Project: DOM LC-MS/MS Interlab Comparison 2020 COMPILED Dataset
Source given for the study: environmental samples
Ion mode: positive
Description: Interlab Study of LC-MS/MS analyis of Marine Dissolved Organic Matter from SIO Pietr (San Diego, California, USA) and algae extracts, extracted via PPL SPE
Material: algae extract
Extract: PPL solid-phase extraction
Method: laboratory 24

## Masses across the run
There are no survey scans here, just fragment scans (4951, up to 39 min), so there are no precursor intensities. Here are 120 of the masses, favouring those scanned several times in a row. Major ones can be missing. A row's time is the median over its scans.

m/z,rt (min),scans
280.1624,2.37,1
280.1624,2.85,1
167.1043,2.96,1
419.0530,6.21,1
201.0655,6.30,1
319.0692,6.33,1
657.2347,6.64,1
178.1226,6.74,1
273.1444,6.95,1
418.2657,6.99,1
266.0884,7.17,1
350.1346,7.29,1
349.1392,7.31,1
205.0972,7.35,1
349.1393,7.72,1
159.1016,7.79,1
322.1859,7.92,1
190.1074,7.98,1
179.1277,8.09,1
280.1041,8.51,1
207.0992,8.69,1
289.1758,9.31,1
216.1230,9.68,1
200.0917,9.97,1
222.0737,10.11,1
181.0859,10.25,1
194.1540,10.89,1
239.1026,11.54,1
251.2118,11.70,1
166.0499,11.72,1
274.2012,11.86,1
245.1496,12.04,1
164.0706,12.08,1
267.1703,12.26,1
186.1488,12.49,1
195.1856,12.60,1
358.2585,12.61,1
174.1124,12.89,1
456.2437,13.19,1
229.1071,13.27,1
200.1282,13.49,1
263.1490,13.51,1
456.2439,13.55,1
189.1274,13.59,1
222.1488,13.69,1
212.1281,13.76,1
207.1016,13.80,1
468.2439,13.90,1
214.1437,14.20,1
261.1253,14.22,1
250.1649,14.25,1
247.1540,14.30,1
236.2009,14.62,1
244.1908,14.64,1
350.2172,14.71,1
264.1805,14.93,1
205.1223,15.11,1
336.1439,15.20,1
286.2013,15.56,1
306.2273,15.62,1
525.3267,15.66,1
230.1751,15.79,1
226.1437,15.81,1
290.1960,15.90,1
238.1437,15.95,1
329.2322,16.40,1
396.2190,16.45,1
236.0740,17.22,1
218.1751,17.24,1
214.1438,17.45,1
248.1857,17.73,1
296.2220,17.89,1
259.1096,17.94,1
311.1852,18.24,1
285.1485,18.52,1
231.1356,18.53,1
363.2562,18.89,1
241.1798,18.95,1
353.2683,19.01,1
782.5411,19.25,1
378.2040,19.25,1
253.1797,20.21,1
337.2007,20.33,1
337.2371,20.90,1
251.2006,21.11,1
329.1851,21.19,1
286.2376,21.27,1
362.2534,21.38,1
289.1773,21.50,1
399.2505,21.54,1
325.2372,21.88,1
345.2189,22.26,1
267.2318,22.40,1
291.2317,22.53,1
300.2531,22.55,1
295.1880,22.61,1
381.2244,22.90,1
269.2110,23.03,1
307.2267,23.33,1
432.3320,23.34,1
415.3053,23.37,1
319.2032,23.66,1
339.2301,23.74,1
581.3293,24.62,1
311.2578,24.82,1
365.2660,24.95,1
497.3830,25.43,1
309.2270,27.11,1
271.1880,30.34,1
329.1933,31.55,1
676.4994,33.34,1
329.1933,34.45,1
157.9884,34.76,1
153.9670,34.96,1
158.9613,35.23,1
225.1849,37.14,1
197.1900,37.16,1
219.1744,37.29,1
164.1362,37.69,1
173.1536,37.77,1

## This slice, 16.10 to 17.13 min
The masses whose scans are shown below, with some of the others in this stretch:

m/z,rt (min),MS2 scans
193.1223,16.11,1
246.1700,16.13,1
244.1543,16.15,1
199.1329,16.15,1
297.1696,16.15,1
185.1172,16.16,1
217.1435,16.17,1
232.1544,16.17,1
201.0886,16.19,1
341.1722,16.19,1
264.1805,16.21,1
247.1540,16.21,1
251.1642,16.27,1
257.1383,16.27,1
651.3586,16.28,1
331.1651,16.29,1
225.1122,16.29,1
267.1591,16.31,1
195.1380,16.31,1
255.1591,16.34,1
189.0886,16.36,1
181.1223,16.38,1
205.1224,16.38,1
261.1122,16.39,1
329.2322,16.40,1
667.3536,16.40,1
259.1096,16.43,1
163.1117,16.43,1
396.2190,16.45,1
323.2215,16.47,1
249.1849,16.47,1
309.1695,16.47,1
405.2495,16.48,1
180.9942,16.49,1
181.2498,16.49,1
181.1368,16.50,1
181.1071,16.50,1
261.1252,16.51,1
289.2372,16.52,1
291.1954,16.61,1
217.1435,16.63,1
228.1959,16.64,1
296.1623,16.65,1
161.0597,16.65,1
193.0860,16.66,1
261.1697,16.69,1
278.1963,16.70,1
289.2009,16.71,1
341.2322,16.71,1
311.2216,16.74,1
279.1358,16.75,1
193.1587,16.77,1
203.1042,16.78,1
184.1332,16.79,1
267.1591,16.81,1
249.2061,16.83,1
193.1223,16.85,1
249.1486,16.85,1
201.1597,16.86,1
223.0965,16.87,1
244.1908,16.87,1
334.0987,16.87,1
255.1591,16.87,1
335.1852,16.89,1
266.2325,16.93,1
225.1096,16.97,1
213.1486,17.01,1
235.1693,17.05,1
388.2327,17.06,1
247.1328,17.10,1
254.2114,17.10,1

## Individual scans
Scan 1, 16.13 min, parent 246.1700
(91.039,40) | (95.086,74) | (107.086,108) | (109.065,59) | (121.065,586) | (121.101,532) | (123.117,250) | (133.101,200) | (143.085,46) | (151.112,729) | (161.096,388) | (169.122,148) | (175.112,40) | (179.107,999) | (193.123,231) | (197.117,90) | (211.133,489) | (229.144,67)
Composition C12H24NO4+; not identified further. (p = 1.00).
Assigned peaks:
91.039 C3H7O3+
95.086 C7H11+
107.086 C8H11+
109.065 C7H9O+
121.065 C8H9O+
123.117 C9H15+
133.101 C10H13+
143.085 C11H11+
151.112 C10H15O+
161.096 C11H13O+
169.122 C10H17O2+ (loss of C2H7NO2)
179.107 C11H15O2+
193.123 C12H17O2+ (loss of 2 H2O + NH3)
197.117 C11H17O3+
211.133 C12H19O3+ (loss of H2O + NH3)
229.144 C12H21O4+ (loss of NH3)

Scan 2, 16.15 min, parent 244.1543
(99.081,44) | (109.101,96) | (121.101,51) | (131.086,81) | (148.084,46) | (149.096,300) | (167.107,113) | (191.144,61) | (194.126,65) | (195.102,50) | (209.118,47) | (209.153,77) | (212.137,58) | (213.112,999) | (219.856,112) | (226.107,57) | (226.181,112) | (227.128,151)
Ion C12H22NO4+, likely [M+NH4]+ of C12H18O4; structure open. (p = 0.97).
Assigned peaks:
99.081 C6H11O+
109.101 C8H13+
131.086 C10H11+
149.096 C10H13O+
167.107 C10H15O2+ (loss of C2H7NO2)
195.102 C11H15O3+
209.118 C12H17O3+ (loss of H2O + NH3)
213.112 C11H17O4+ (loss of CH5N)
227.128 C12H19O4+ (loss of NH3)

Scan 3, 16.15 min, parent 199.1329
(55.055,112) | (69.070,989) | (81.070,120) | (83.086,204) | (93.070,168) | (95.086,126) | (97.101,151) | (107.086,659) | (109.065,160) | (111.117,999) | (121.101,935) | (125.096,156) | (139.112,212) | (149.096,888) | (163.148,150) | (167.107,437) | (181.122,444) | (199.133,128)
Composition C11H19O3+; not identified further. (p = 0.99).
Assigned peaks:
55.055 C4H7+
69.070 C5H9+
81.070 C6H9+
83.086 C6H11+
93.070 C7H9+
95.086 C7H11+
97.101 C7H13+
107.086 C8H11+ (loss of C3H8O3)
109.065 C7H9O+ (loss of C4H10O2)
111.117 C8H15+ (loss of C3H4O3)
125.096 C8H13O+ (loss of C3H6O2)
139.112 C9H15O+ (loss of C2H4O2)
149.096 C10H13O+
167.107 C10H15O2+ (loss of CH4O)
181.122 C11H17O2+ (loss of H2O)
199.133 C11H19O3+ precursor

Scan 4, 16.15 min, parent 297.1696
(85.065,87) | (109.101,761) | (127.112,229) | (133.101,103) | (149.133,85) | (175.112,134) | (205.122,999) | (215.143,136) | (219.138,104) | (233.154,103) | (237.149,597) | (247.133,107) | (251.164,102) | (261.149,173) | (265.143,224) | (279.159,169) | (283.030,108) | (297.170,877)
Composition C16H25O5+; not identified further. (p = 0.99).
Assigned peaks:
85.065 C5H9O+
109.101 C8H13+
127.112 C8H15O+
133.101 C10H13+
149.133 C11H17+
175.112 C12H15O+
205.122 C13H17O2+ (loss of C3H8O3)
215.143 C15H19O+
219.138 C14H19O2+ (loss of C2H6O3)
233.154 C15H21O2+ (loss of CH2O2 + H2O)
237.149 C14H21O3+ (loss of C2H4O2)
247.133 C15H19O3+
251.164 C15H23O3+ (loss of CH2O2)
261.149 C16H21O3+ (loss of 2 H2O)
265.143 C15H21O4+ (loss of CH4O)
279.159 C16H23O4+ (loss of H2O)
297.170 C16H25O5+ precursor

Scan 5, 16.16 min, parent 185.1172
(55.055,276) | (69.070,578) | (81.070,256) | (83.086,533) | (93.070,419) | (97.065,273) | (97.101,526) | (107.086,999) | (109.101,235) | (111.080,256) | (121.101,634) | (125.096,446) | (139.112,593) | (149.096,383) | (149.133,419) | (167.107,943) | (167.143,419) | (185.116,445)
Ion C10H17O3+, likely [M+H]+ of C10H16O3; structure open. (p = 0.91).
Assigned peaks:
55.055 C4H7+
69.070 C5H9+
81.070 C6H9+
83.086 C6H11+
93.070 C7H9+ (loss of C3H8O3)
97.065 C6H9O+ (loss of C4H8O2)
97.101 C7H13+ (loss of C3H4O3)
107.086 C8H11+ (loss of C2H6O3)
109.101 C8H13+ (loss of C2H4O3)
111.080 C7H11O+ (loss of C3H6O2)
125.096 C8H13O+ (loss of C2H4O2)
139.112 C9H15O+ (loss of CH2O2)
149.096 C10H13O+ (loss of 2 H2O)
167.107 C10H15O2+ (loss of H2O)
185.116 C10H17O3+ precursor

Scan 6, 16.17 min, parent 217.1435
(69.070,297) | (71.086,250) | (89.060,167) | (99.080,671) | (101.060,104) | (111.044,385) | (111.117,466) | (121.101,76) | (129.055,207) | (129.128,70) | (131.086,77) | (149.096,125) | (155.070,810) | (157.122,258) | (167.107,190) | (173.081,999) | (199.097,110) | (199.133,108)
Ion C11H21O4+, likely [M+H]+ of C11H20O4; structure open. (p = 0.91).
Assigned peaks:
69.070 C5H9+
71.086 C5H11+
89.060 C4H9O2+
99.080 C6H11O+
101.060 C5H9O2+
111.044 C6H7O2+
111.117 C8H15+
129.055 C6H9O3+ (loss of C5H12O)
129.128 C8H17O+ (loss of C3H4O3)
131.086 C10H11+
149.096 C10H13O+
155.070 C8H11O3+
157.122 C9H17O2+ (loss of C2H4O2)
167.107 C10H15O2+
173.081 C8H13O4+ (loss of C3H8)
199.133 C11H19O3+ (loss of H2O)

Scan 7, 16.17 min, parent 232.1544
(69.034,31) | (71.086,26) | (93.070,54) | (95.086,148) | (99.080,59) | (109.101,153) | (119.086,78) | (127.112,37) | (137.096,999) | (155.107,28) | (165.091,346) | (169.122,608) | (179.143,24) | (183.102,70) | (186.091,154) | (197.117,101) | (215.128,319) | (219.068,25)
Composition C11H22NO4+; not identified further. (p = 1.00).
Assigned peaks:
93.070 C7H9+
95.086 C7H11+
99.080 C6H11O+
109.101 C8H13+
119.086 C9H11+
137.096 C9H13O+
165.091 C10H13O2+
169.122 C10H17O2+ (loss of CH5NO2)
183.102 C10H15O3+
197.117 C11H17O3+ (loss of H2O + NH3)
215.128 C11H19O4+ (loss of NH3)

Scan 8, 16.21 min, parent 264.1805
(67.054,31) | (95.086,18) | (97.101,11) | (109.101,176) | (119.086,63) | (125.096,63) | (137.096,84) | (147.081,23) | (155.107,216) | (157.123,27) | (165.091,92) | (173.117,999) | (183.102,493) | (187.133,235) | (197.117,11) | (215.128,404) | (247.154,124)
Ion C12H26NO5+, likely [M+NH4]+ of C12H22O5; structure open. (p = 0.98).
Chance of each structure for C12H22O5 [M+NH4]+:
dimethyl 2-hydroxydecanedioate, COC(=O)CCCCCCCC(O)C(=O)OC: 0.45
dimethyl 2-methoxynonanedioate, COC(=O)CCCCCCC(OC)C(=O)OC: 0.04
not listed: 0.51
Assigned peaks:
109.101 C8H13+
119.086 C9H11+
125.096 C8H13O+
137.096 C9H13O+
155.107 C9H15O2+
165.091 C10H13O2+
173.117 C9H17O3+ (loss of C3H9NO2)
183.102 C10H15O3+
187.133 C10H19O3+ (loss of C2H7NO2)
215.128 C11H19O4+
247.154 C12H23O5+ (loss of NH3)

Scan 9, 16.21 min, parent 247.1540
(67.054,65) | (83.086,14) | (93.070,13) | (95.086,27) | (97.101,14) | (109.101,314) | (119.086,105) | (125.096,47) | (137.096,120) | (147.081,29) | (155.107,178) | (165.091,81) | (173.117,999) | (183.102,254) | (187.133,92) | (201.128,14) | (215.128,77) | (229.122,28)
Appears at about the same time as scan 8, and together they fit one molecule, C12H22O5, as [M+NH4]+ there and [M+H]+ here. Tentatively dimethyl 2-hydroxydecanedioate, COC(=O)CCCCCCCC(O)C(=O)OC or a related isomer (C12H22O5, [M+H]+). (p = 0.51).
Chance of each structure for C12H22O5 [M+H]+:
dimethyl 2-hydroxydecanedioate, COC(=O)CCCCCCCC(O)C(=O)OC: 0.35
not listed: 0.65
Assigned peaks:
67.054 C5H7+
109.101 C8H13+
119.086 C9H11+
125.096 C8H13O+
137.096 C9H13O+
155.107 C9H15O2+ (loss of C3H8O3)
165.091 C10H13O2+
173.117 C9H17O3+ (loss of C3H6O2)
183.102 C10H15O3+
187.133 C10H19O3+ (loss of C2H4O2)
215.128 C11H19O4+ (loss of CH4O)

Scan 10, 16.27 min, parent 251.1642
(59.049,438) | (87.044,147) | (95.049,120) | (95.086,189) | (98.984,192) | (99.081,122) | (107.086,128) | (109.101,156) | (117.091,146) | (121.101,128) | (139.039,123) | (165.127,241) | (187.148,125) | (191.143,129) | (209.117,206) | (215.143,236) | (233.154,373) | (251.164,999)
Composition C15H23O3+; not identified further. (p = 1.00).
Assigned peaks:
59.049 C3H7O+
87.044 C4H7O2+
95.049 C6H7O+
95.086 C7H11+
99.081 C6H11O+
107.086 C8H11+
109.101 C8H13+
117.091 C6H13O2+
139.039 C7H7O3+
165.127 C11H17O+ (loss of C4H6O2)
187.148 C14H19+ (loss of CH2O2 + H2O)
191.143 C13H19O+ (loss of C2H4O2)
209.117 C12H17O3+ (loss of C3H6)
215.143 C15H19O+ (loss of 2 H2O)
233.154 C15H21O2+ (loss of H2O)
251.164 C15H23O3+ precursor

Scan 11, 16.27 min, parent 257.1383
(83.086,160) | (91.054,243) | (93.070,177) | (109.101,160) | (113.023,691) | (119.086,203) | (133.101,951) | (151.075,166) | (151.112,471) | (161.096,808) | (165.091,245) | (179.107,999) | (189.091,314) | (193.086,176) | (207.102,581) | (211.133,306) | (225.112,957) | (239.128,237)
Ion C13H21O5+, likely [M+H]+ of C13H20O5; structure open. (p = 0.96).
Assigned peaks:
83.086 C6H11+
91.054 C7H7+
93.070 C7H9+
109.101 C8H13+
113.023 C5H5O3+
119.086 C9H11+
133.101 C10H13+
151.075 C9H11O2+
151.112 C10H15O+
161.096 C11H13O+
165.091 C10H13O2+ (loss of C3H8O3)
179.107 C11H15O2+ (loss of C2H6O3)
189.091 C12H13O2+
193.086 C11H13O3+
207.102 C12H15O3+
211.133 C12H19O3+ (loss of CH2O2)
225.112 C12H17O4+ (loss of CH4O)
239.128 C13H19O4+ (loss of H2O)

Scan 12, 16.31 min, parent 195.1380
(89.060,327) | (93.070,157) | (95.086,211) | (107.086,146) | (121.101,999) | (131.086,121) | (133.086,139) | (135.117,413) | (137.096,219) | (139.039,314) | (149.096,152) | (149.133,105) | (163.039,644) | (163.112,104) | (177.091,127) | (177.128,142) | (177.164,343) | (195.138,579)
Composition C12H19O2+; not identified further. (p = 1.00).
Assigned peaks:
93.070 C7H9+
95.086 C7H11+
107.086 C8H11+ (loss of C4H8O2)
131.086 C10H11+
135.117 C10H15+ (loss of C2H4O2)
137.096 C9H13O+ (loss of C3H6O)
149.096 C10H13O+ (loss of C2H6O)
149.133 C11H17+ (loss of CH2O2)
163.112 C11H15O+ (loss of CH4O)
177.128 C12H17O+ (loss of H2O)
195.138 C12H19O2+ precursor

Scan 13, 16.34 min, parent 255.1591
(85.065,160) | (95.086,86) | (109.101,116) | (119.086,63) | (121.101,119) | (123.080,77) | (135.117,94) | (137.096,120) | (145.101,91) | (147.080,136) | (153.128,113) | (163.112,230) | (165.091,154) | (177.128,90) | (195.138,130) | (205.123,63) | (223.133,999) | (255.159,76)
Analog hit: Methyl jasmonate | CCC=CCC1C(=O)CCC1CC(=O)OC | [M+H]+ | delta +30.0106 | +CH2O. Formula C14H22O4, [M+H]+. The link is tentative.
Assigned peaks:
85.065 C5H9O+
95.086 C7H11+
109.101 C8H13+
119.086 C9H11+
123.080 C8H11O+
137.096 C9H13O+
153.128 C10H17O+
163.112 C11H15O+ (loss of C3H8O3)
165.091 C10H13O2+ (loss of C4H10O2)
177.128 C12H17O+ (loss of C2H6O3)
195.138 C12H19O2+ (loss of C2H4O2)
205.123 C13H17O2+
223.133 C13H19O3+ (loss of CH4O)
255.159 C14H23O4+ precursor

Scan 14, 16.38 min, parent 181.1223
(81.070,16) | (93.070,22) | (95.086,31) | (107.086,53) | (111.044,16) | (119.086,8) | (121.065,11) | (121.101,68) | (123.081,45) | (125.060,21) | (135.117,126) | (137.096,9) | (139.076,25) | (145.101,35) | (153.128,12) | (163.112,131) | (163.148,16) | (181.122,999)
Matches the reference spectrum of Dihydroactinidiolide. Formula C11H16O2, ion [M+H]+, structure CC1(C)CCCC2(C)OC(=O)C=C12. Belongs to Organoheterocyclic compounds > Benzofurans.
Assigned peaks:
81.070 C6H9+
93.070 C7H9+ (loss of C4H8O2)
95.086 C7H11+ (loss of C4H6O2)
107.086 C8H11+ (loss of C3H6O2)
111.044 C6H7O2+ (loss of C5H10)
119.086 C9H11+ (loss of C2H6O2)
121.065 C8H9O+ (loss of C3H8O)
123.081 C8H11O+ (loss of C3H6O)
125.060 C7H9O2+ (loss of C4H8)
135.117 C10H15+ (loss of CH2O2)
139.076 C8H11O2+ (loss of C3H6)
145.101 C11H13+ (loss of 2 H2O)
153.128 C10H17O+ (loss of CO)
163.112 C11H15O+ (loss of H2O)
181.122 C11H17O2+ precursor

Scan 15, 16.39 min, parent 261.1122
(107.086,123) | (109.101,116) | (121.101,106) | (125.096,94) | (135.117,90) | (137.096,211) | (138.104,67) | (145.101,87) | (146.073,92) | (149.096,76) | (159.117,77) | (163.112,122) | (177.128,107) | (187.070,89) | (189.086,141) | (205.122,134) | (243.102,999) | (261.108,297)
Composition C15H17O4+; not identified further. (p = 1.00).
Assigned peaks:
107.086 C8H11+
109.101 C8H13+
125.096 C8H13O+
137.096 C9H13O+
145.101 C11H13+
149.096 C10H13O+
159.117 C12H15+
163.112 C11H15O+ (loss of C4H2O3)
177.128 C12H17O+ (loss of C3O3)
205.122 C13H17O2+ (loss of C2O2)
243.102 C15H15O3+ (loss of H2O)

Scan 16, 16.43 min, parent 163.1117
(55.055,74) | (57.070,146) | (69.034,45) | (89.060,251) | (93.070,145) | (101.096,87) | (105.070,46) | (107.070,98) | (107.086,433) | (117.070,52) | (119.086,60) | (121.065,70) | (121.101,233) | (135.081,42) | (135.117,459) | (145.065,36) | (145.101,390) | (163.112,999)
Composition C11H15O+; not identified further. (p = 1.00).
Assigned peaks:
55.055 C4H7+
57.070 C4H9+
69.034 C4H5O+ (loss of C7H10)
93.070 C7H9+ (loss of C4H6O)
105.070 C8H9+ (loss of C3H6O)
107.086 C8H11+ (loss of C3H4O)
117.070 C9H9+ (loss of C2H6O)
119.086 C9H11+ (loss of C2H4O)
121.065 C8H9O+ (loss of C3H6)
135.081 C9H11O+ (loss of C2H4)
135.117 C10H15+ (loss of CO)
145.101 C11H13+ (loss of H2O)
163.112 C11H15O+ precursor

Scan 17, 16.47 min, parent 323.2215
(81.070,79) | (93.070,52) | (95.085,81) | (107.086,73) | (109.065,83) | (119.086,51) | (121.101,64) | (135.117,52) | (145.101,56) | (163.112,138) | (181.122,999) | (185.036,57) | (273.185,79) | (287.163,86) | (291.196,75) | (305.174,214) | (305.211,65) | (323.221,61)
Composition C19H31O4+; not identified further. (p = 0.99).
Assigned peaks:
81.070 C6H9+
93.070 C7H9+
95.085 C7H11+
107.086 C8H11+
109.065 C7H9O+
119.086 C9H11+
135.117 C10H15+
145.101 C11H13+
163.112 C11H15O+
181.122 C11H17O2+
273.185 C18H25O2+
291.196 C18H27O3+ (loss of CH4O)
305.211 C19H29O3+ (loss of H2O)
323.221 C19H31O4+ precursor

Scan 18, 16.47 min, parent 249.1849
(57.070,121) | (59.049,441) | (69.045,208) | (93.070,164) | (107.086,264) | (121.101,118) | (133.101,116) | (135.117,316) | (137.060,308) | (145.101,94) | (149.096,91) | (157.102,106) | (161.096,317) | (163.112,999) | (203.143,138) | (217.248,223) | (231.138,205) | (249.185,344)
Composition C16H25O2+; not identified further. (p = 0.96).
Assigned peaks:
57.070 C4H9+
59.049 C3H7O+
93.070 C7H9+
107.086 C8H11+
133.101 C10H13+
135.117 C10H15+
137.060 C8H9O2+
145.101 C11H13+
149.096 C10H13O+
161.096 C11H13O+ (loss of C5H12O)
163.112 C11H15O+ (loss of C5H10O)
203.143 C14H19O+ (loss of C2H6O)
249.185 C16H25O2+ precursor

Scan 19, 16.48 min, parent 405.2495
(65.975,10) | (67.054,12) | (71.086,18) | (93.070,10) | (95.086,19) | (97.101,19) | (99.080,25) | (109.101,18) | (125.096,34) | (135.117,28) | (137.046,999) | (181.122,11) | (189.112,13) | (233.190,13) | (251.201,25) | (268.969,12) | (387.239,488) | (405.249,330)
Ion C21H33N4O4+, likely [M+H]+ of C21H32N4O4; structure open. (p = 0.80).
Chance of each structure for C21H32N4O4 [M+H]+:
O=C(O)CCCCCCCCCCCCCCC(=O)n1cnc2c(=O)[nH]cnc21 (in silico): 0.07
CCCCCCC(C(=O)CCCCCCCC(=O)O)n1cnc2c(=O)[nH]cnc21 (in silico): 0.03
not listed: 0.90
Assigned peaks:
137.046 C5H5N4O+
387.239 C21H31N4O3+ (loss of H2O)
405.249 C21H33N4O4+ precursor

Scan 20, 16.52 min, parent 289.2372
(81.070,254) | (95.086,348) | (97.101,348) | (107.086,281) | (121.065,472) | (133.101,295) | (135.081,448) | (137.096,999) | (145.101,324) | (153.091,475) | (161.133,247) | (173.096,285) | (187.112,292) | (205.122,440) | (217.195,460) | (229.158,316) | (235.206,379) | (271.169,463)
Ion C16H33O4+, likely [M+H]+ of C16H32O4; structure open. (p = 0.98).
Assigned peaks:
81.070 C6H9+
95.086 C7H11+
97.101 C7H13+
107.086 C8H11+
121.065 C8H9O+
133.101 C10H13+
135.081 C9H11O+
137.096 C9H13O+
145.101 C11H13+
153.091 C9H13O2+
217.195 C16H25+
235.206 C16H27O+ (loss of 3 H2O)

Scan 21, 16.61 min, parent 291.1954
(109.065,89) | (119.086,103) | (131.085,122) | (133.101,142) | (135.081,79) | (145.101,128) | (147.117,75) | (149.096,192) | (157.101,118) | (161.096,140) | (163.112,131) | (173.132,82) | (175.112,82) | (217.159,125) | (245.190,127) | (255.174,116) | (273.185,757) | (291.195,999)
Composition C18H27O3+; not identified further. This scan alone may not settle the call. (p = 0.98).
Assigned peaks:
109.065 C7H9O+
119.086 C9H11+
131.085 C10H11+
133.101 C10H13+
135.081 C9H11O+
145.101 C11H13+
147.117 C11H15+
149.096 C10H13O+
157.101 C12H13+
161.096 C11H13O+
163.112 C11H15O+
173.132 C13H17+
175.112 C12H15O+
217.159 C15H21O+ (loss of C3H6O2)
245.190 C17H25O+ (loss of CH2O2)
255.174 C18H23O+ (loss of 2 H2O)
273.185 C18H25O2+ (loss of H2O)
291.195 C18H27O3+ precursor

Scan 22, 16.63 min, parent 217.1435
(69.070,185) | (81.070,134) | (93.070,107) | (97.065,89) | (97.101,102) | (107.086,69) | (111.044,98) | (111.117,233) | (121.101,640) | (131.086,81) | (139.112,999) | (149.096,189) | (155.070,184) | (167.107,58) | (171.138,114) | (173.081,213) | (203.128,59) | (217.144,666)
[M+H]+, C11H20O4, C(CCCCC(=O)OC)CCCC(=O)O, 10-Methoxy-10-oxodecanoic acid [level 2] Lipid shorthand: FA 10:1;O2 methyl ester. Belongs to Organic acids and derivatives > Hydroxy acids and derivatives.
Assigned peaks:
69.070 C5H9+
81.070 C6H9+
93.070 C7H9+
97.065 C6H9O+
97.101 C7H13+
107.086 C8H11+
111.117 C8H15+
131.086 C10H11+
139.112 C9H15O+ (loss of C2H6O3)
149.096 C10H13O+
167.107 C10H15O2+
171.138 C10H19O2+ (loss of CH2O2)
203.128 C10H19O4+ (loss of CH2)
217.144 C11H21O4+ precursor

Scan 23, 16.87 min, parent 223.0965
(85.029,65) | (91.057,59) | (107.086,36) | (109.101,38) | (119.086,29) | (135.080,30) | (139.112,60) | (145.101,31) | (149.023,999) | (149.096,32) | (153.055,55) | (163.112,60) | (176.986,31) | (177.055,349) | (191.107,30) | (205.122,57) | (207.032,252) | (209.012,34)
[M+H]+ of C12H14O4, probably Diethyl phthalate, CCOC(=O)c1ccccc1C(=O)OCC. (p = 0.77).
Chance of each structure for C12H14O4 [M+H]+:
Diethyl phthalate, CCOC(=O)c1ccccc1C(=O)OCC: 0.77
not listed: 0.23
Assigned peaks:
85.029 C4H5O2+
139.112 C9H15O+ (loss of C3O3)
149.023 C8H5O3+ (loss of C4H10O)
153.055 C8H9O3+ (loss of C4H6O)
177.055 C10H9O3+ (loss of C2H6O)

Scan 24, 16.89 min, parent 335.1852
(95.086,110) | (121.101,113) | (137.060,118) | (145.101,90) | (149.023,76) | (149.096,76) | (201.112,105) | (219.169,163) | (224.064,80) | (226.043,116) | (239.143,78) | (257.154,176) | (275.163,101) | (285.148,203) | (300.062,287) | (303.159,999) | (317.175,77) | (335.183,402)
Ion C19H27O5+, likely [M+H]+ of C19H26O5; structure open. (p = 0.72).
Assigned peaks:
95.086 C7H11+
137.060 C8H9O2+
145.101 C11H13+
149.023 C8H5O3+
149.096 C10H13O+
201.112 C10H17O4+
239.143 C17H19O+
257.154 C17H21O2+ (loss of C2H6O3)
285.148 C18H21O3+
303.159 C18H23O4+ (loss of CH4O)
317.175 C19H25O4+ (loss of H2O)
335.183 C19H27O5+ precursor

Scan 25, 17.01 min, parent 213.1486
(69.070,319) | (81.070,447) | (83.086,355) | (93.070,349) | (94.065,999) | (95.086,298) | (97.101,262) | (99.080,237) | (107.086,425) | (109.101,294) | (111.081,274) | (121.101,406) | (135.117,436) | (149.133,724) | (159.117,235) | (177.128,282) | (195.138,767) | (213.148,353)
Composition C12H21O3+; not identified further. (p = 1.00).
Chance of each structure for C12H22O4 [M+H-H2O]+:
Dodecanedioic acid, O=C(O)CCCCCCCCCCC(=O)O: 0.13
not listed: 0.87
Assigned peaks:
69.070 C5H9+
81.070 C6H9+
83.086 C6H11+
93.070 C7H9+
95.086 C7H11+
97.101 C7H13+
99.080 C6H11O+
107.086 C8H11+
109.101 C8H13+
111.081 C7H11O+
135.117 C10H15+ (loss of C2H6O3)
149.133 C11H17+ (loss of CH2O2 + H2O)
159.117 C12H15+ (loss of 3 H2O)
177.128 C12H17O+ (loss of 2 H2O)
195.138 C12H19O2+ (loss of H2O)
213.148 C12H21O3+ precursor

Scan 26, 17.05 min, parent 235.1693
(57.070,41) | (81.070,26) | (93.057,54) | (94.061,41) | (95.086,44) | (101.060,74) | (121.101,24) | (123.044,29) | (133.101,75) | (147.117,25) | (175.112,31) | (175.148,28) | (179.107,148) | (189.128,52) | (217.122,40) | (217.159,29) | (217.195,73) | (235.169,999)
Ion C15H23O2+, likely [M+H]+ of C15H22O2; structure open. (p = 0.87).
Chance of each structure for C15H22O2 [M+H]+:
3,5-Ditert-butyl-4-hydroxybenzaldehyde, CC(C)(C)c1cc(C=O)cc(C(C)(C)C)c1O: 0.12
3,5-Di-tert-butylsalicylaldehyde, CC(C)(C)c1cc(C=O)c(O)c(C(C)(C)C)c1: 0.04
not listed: 0.84
Assigned peaks:
57.070 C4H9+
81.070 C6H9+
95.086 C7H11+
101.060 C5H9O2+
123.044 C7H7O2+
133.101 C10H13+
147.117 C11H15+ (loss of C4H8O2)
175.112 C12H15O+ (loss of C3H8O)
175.148 C13H19+ (loss of C2H4O2)
179.107 C11H15O2+ (loss of C4H8)
189.128 C13H17O+ (loss of C2H6O)
217.159 C15H21O+ (loss of H2O)
235.169 C15H23O2+ precursor

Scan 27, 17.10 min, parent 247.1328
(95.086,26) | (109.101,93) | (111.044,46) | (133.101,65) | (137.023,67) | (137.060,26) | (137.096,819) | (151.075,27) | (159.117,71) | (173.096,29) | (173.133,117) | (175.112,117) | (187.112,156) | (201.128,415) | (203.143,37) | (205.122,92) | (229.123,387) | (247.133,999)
Composition C15H19O3+; not identified further. (p = 1.00).
Assigned peaks:
109.101 C8H13+
111.044 C6H7O2+
133.101 C10H13+
137.023 C7H5O3+
137.096 C9H13O+
159.117 C12H15+ (loss of C3H4O3)
173.133 C13H17+ (loss of C2H2O3)
175.112 C12H15O+ (loss of C3H4O2)
187.112 C13H15O+ (loss of C2H4O2)
201.128 C14H17O+ (loss of CH2O2)
203.143 C14H19O+ (loss of CO2)
205.122 C13H17O2+ (loss of C2H2O)
229.123 C15H17O2+ (loss of H2O)
247.133 C15H19O3+ precursor

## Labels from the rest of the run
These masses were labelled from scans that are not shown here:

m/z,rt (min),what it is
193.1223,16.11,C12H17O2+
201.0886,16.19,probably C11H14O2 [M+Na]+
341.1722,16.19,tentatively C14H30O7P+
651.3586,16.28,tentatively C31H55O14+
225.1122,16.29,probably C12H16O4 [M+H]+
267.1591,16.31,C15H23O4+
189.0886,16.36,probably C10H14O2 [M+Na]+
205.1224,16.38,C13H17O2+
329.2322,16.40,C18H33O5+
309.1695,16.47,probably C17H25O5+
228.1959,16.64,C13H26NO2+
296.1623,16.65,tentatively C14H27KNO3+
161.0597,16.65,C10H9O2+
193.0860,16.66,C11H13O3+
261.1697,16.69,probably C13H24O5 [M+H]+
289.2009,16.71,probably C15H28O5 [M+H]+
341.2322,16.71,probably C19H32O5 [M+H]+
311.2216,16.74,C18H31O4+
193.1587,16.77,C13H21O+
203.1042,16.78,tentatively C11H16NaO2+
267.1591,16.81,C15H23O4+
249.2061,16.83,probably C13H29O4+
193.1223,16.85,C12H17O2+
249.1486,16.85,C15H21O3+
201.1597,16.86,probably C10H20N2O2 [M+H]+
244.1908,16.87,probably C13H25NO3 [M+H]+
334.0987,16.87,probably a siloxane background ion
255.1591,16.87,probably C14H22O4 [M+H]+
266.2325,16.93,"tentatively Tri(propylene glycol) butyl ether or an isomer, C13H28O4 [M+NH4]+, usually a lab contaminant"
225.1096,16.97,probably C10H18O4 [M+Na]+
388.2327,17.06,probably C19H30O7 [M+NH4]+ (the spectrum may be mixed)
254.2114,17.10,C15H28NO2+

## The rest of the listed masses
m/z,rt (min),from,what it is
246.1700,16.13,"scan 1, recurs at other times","C12H24NO4+ (perhaps background, or a peak's tail)"
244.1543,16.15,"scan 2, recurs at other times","probably C12H18O4 [M+NH4]+ (perhaps background, or a peak's tail)"
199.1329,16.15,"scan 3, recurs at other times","C11H19O3+ (perhaps background, or a peak's tail)"
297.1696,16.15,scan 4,C16H25O5+
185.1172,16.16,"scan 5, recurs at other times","probably C10H16O3 [M+H]+ (perhaps background, or a peak's tail)"
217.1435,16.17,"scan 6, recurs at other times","probably C11H20O4 [M+H]+ (perhaps background, or a peak's tail)"
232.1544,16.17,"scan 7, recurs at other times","C11H22NO4+ (perhaps background, or a peak's tail)"
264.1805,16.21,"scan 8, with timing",probably [M+NH4]+ of the molecule that gives 247.1540 (tentatively dimethyl 2-hydroxydecanedioate or an isomer)
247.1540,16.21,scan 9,"tentatively dimethyl 2-hydroxydecanedioate or an isomer, C12H22O5 [M+H]+"
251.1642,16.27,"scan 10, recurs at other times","C15H23O3+ (perhaps background, or a peak's tail)"
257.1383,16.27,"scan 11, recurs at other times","probably C13H20O5 [M+H]+ (perhaps background, or a peak's tail)"
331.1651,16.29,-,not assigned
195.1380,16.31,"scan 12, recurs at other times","C12H19O2+ (perhaps background, or a peak's tail)"
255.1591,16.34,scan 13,probably C14H22O4 [M+H]+
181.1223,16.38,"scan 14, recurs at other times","putatively Dihydroactinidiolide, C11H16O2 [M+H]+ (perhaps background, or a peak's tail)"
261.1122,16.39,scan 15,C15H17O4+
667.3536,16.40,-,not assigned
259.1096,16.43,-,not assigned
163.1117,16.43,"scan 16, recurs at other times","C11H15O+ (perhaps background, or a peak's tail)"
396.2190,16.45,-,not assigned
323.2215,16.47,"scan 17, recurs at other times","C19H31O4+ (perhaps background, or a peak's tail)"
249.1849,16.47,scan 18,C16H25O2+
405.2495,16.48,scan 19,probably C21H32N4O4 [M+H]+
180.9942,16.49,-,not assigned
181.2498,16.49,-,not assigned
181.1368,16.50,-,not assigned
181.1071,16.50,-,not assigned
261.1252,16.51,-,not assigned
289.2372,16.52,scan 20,probably C16H32O4 [M+H]+
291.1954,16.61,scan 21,probably C18H27O3+
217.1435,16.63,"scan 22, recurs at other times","putatively 10-Methoxy-10-oxodecanoic acid, C11H20O4 [M+H]+, usually a lab contaminant (perhaps background, or a peak's tail)"
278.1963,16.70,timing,probably [M+NH4]+ of the molecule that gives 261.1697 (C13H24O5)
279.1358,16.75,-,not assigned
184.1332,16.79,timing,probably [M+H-NH3]+ of the molecule that gives 201.1597 (C10H20N2O2)
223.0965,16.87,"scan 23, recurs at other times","likely Diethyl phthalate, C12H14O4 [M+H]+, usually a lab contaminant (perhaps background, or a peak's tail)"
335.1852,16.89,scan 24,probably C19H26O5 [M+H]+
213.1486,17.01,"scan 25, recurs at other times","C12H21O3+ (perhaps background, or a peak's tail)"
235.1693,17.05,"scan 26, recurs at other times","probably C15H22O2 [M+H]+ (perhaps background, or a peak's tail)"
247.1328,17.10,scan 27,C15H19O3+

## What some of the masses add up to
- At 16.21 min, 2 masses probably come from one molecule, tentatively dimethyl 2-hydroxydecanedioate or an isomer (C12H22O5): 247.1540 [M+H]+ and 264.1805 [M+NH4]+.
- At 16.69 min, 2 masses probably come from one molecule, C13H24O5: 261.1697 [M+H]+ and 278.1963 [M+NH4]+.
- At 16.86 min, 2 masses probably come from one molecule, C10H20N2O2: 201.1597 [M+H]+ and 184.1332 [M+H-NH3]+.